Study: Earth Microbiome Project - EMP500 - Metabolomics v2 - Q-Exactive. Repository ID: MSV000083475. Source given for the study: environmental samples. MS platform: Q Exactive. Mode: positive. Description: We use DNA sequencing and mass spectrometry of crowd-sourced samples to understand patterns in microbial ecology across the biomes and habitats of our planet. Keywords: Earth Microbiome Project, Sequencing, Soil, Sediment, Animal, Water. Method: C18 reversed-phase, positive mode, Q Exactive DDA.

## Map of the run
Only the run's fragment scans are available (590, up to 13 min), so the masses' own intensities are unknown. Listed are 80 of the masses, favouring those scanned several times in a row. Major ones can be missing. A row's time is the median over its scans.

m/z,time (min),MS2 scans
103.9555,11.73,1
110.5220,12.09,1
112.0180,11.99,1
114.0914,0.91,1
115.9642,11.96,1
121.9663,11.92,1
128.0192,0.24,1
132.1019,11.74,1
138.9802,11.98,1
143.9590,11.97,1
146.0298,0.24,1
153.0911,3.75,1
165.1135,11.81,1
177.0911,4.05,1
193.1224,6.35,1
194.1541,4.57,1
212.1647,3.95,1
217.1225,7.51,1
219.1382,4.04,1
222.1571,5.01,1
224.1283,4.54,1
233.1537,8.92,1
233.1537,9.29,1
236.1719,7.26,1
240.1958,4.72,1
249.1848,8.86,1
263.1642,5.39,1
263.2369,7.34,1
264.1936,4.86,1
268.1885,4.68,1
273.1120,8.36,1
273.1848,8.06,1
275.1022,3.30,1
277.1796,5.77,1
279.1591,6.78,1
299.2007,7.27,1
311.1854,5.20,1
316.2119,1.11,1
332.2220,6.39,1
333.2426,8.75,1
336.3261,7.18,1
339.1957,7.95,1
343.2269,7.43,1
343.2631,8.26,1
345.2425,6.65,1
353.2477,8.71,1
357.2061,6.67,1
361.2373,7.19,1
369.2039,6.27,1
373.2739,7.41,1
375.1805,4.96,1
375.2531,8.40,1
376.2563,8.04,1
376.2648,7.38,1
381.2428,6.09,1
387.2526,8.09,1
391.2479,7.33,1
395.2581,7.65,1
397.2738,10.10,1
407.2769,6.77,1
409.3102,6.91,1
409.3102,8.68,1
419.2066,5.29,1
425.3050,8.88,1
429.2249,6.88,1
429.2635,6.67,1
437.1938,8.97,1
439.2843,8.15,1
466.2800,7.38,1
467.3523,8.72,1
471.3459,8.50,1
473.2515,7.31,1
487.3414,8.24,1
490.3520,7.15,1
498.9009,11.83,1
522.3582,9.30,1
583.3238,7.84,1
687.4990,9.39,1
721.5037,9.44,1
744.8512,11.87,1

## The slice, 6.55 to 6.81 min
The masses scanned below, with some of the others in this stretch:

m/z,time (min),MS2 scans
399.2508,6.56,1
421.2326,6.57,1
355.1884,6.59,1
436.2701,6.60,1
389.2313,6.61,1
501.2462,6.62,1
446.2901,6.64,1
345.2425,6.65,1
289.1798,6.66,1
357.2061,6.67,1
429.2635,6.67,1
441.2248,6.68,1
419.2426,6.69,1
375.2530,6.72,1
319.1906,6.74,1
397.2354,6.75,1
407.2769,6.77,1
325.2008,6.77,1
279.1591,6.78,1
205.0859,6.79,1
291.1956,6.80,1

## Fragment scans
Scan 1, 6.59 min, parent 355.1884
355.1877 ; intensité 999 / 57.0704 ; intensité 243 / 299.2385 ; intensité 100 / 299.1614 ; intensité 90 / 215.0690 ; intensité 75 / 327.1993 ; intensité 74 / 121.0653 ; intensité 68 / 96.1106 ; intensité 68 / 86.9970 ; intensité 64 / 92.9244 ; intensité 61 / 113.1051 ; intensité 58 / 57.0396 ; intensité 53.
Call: Assigned product ions: 299.1614 C17H24NaO3+, 121.0653 C8H9O+, 57.0704 C4H9+. Ion formula probably C20H28NaO4+.

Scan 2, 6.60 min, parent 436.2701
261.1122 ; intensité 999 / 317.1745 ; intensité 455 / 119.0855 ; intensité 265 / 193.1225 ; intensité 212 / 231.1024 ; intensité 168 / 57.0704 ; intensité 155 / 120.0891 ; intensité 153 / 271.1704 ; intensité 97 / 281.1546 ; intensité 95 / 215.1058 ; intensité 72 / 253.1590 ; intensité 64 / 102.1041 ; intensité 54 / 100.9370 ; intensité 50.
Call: Assigned product ions: 317.1745 C19H25O4+, 261.1122 C15H17O4+. Ion formula probably C24H38NO6+.

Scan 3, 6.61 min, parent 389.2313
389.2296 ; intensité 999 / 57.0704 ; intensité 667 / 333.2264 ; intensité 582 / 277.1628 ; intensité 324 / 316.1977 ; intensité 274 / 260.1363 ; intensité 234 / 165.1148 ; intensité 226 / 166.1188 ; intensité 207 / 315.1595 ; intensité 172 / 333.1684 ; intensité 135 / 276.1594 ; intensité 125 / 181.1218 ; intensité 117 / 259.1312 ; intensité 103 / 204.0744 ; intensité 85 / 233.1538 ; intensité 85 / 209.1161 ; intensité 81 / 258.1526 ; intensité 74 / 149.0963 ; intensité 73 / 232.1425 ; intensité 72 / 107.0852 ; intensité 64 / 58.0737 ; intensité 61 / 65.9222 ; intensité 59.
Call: Ion formula probably C21H34NaO5+. This scan alone may not settle the call.

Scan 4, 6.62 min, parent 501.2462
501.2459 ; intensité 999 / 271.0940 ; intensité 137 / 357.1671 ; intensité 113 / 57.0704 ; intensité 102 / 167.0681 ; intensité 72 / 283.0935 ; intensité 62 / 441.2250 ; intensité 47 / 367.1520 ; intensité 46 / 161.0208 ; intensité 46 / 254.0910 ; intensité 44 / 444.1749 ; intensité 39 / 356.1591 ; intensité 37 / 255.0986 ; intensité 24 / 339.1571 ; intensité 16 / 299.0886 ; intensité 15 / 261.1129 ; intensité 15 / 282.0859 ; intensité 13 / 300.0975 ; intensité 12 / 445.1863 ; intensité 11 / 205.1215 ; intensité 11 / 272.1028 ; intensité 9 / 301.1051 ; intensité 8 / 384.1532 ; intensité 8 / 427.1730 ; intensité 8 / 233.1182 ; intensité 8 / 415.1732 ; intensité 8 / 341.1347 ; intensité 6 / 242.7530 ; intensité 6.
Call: Assigned ions: 441.2250 C24H34NaO6+, 357.1671 C19H26NaO5+, 283.0935 C15H16NaO4+, 271.0940 C14H16NaO4+, 167.0681 C7H12NaO3+, 57.0704 C4H9+. Likely formula C26H38O8 ([M+Na]+, ion C26H38NaO8+).

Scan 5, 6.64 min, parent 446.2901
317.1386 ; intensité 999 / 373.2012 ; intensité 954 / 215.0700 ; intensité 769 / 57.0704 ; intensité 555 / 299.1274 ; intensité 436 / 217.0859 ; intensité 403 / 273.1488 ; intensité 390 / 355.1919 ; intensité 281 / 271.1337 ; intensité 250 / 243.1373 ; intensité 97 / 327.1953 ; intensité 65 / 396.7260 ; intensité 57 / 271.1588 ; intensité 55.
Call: Ion formula probably C26H40NO5+.

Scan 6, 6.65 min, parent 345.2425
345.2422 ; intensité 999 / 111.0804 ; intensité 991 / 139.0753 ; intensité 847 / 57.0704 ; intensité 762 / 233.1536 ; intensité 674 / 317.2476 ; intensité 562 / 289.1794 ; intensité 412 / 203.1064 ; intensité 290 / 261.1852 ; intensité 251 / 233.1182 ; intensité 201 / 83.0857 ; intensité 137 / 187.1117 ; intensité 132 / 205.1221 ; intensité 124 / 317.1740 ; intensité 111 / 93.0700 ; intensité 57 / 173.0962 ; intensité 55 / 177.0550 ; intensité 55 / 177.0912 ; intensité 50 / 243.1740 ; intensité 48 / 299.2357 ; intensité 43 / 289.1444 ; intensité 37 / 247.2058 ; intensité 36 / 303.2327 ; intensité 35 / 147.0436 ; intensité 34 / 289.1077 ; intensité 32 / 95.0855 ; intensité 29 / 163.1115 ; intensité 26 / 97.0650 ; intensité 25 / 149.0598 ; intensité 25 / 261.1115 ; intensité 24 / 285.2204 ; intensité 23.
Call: Peaks explained: 233.1536 C15H21O2+, 139.0753 C8H11O2+, 111.0804 C7H11O+, 57.0704 C4H9+. Ion formula C22H33O3+; adduct and structure open.

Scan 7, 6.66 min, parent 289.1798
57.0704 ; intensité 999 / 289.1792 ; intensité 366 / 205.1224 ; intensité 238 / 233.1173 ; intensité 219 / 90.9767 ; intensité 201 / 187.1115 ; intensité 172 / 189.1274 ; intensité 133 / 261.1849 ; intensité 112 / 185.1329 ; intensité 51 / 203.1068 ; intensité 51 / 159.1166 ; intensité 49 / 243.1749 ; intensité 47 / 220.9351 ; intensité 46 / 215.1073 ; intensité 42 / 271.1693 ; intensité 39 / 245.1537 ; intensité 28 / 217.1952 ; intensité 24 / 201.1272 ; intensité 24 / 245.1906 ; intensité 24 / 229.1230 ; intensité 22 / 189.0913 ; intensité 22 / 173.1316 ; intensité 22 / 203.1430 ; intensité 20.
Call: Fragments: 233.1173 C14H17O3+, 205.1224 C13H17O2+, 187.1115 C13H15O+, 57.0704 C4H9+. Ion formula C18H25O3+; adduct and structure open.

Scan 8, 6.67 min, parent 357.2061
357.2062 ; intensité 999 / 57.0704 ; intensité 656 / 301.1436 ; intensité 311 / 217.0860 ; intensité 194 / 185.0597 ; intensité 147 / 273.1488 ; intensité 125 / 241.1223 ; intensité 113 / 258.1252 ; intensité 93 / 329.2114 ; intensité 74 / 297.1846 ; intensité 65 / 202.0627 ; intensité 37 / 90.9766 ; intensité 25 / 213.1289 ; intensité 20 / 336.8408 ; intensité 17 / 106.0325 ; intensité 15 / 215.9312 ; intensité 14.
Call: Fragments: 301.1436 C18H21O4+, 57.0704 C4H9+. Ion formula C22H29O4+; adduct and structure open.

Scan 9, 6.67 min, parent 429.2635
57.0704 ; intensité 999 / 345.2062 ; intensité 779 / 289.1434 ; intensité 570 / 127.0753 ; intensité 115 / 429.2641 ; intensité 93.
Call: Assigned product ions: 345.2062 C21H29O4+, 57.0704 C4H9+. Ion formula C26H37O5+; adduct and structure open.

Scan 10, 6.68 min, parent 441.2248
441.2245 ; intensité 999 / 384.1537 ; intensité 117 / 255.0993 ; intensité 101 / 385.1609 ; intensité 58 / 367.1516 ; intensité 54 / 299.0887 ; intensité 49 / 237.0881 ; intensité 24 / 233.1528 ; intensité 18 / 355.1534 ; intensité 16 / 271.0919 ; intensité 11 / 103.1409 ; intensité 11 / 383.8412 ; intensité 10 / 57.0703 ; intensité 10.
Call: Ion formula C24H34NaO6+; adduct and structure open. Another ion of the same compound would help confirm this.

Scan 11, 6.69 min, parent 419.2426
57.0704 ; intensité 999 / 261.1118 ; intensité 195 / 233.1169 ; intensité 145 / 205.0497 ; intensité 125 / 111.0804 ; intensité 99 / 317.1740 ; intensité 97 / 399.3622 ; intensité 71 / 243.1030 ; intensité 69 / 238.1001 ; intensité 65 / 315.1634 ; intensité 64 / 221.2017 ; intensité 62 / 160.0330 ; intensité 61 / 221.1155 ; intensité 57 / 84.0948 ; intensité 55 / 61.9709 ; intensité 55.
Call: Fragment formulas: 261.1118 C15H17O4+, 233.1169 C14H17O3+, 57.0704 C4H9+. Ion formula C24H35O6+; adduct and structure open.

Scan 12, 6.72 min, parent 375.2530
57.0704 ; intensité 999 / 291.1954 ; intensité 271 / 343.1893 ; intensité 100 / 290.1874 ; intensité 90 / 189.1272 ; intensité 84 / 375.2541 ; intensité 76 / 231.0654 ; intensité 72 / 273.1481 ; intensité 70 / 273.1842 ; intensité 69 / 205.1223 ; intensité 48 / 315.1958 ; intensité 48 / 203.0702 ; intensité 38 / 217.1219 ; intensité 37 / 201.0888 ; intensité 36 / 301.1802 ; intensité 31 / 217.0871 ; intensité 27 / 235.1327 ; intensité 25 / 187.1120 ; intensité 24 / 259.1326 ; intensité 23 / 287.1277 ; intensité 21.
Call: Fragments: 291.1954 C18H27O3+, 273.1842 C18H25O2+, 273.1481 C17H21O3+, 205.1223 C13H17O2+, 189.1272 C13H17O+, 57.0704 C4H9+. Likely formula C23H34O4 ([M+H]+, ion C23H35O4+).

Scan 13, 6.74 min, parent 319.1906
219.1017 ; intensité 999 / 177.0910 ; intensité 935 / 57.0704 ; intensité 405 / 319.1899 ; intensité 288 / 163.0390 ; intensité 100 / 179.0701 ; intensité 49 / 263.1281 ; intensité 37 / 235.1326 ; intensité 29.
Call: Ion formula C19H27O4+; adduct and structure open. This scan alone may not settle the call.

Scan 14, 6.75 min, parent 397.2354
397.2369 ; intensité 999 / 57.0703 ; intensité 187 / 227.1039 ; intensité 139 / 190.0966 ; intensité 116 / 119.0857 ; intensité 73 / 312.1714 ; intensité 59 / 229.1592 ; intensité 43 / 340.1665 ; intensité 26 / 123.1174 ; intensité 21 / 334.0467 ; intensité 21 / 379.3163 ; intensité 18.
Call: Comes out with scan 12, and together they fit one molecule, C23H34O4, as [M+H]+ there and [M+Na]+ here. Going by this scan only: Small ions: 123.1174 C9H15+, 119.0857 C9H11+, 57.0703 C4H9+.

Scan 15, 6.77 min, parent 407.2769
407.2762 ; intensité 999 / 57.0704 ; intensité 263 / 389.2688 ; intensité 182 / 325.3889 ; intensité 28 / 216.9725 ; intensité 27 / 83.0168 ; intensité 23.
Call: Ion formula probably C22H40NaO5+. Another ion of the same compound would help confirm this.

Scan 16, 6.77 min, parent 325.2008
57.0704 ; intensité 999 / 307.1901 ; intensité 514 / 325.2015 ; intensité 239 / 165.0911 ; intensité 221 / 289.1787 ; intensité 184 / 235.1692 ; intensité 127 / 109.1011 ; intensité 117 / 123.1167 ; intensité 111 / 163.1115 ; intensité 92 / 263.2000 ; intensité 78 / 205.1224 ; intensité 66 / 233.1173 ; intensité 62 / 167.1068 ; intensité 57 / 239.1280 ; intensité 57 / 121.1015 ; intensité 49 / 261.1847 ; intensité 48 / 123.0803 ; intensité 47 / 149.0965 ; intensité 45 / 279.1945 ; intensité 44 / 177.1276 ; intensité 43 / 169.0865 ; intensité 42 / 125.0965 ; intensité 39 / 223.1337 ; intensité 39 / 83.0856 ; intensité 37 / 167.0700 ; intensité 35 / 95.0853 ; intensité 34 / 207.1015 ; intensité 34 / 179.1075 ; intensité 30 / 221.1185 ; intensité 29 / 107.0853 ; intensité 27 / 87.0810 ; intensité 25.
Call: Assigned ions: 307.1901 C18H27O4+, 57.0704 C4H9+. Ion formula C18H29O5+; adduct and structure open.

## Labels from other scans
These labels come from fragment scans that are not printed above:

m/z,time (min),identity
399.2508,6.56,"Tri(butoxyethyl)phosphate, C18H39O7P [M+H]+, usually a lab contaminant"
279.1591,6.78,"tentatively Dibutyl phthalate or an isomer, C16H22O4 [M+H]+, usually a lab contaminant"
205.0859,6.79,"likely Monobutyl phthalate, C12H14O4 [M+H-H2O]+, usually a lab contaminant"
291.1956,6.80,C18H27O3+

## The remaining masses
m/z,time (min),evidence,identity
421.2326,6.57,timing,"probably [M+Na]+ of the molecule that gives 399.2508 (Tri(butoxyethyl)phosphate), usually a lab contaminant"
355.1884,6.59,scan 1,tentatively C20H28NaO4+
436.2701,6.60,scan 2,tentatively C24H38NO6+
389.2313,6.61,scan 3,tentatively C21H34NaO5+
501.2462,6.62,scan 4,probably C26H38O8 [M+Na]+
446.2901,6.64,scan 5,tentatively C26H40NO5+
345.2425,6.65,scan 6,C22H33O3+
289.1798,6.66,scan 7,C18H25O3+
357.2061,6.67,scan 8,C22H29O4+
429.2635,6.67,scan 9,C26H37O5+
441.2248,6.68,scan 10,probably C24H34NaO6+
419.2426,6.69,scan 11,C24H35O6+
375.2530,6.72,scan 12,probably C23H34O4 [M+H]+
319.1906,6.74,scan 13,probably C19H27O4+
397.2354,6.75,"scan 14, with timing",probably [M+Na]+ of the molecule that gives 375.2530 (C23H34O4)
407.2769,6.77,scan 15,tentatively C22H40NaO5+
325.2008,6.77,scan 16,C18H29O5+

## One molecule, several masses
- At 6.56 min, 2 masses probably come from one molecule, Tri(butoxyethyl)phosphate (C18H39O7P), usually a lab contaminant: 399.2508 [M+H]+ and 421.2326 [M+Na]+.
- At 6.72 min, 2 masses probably come from one molecule, C23H34O4: 375.2530 [M+H]+ and 397.2354 [M+Na]+.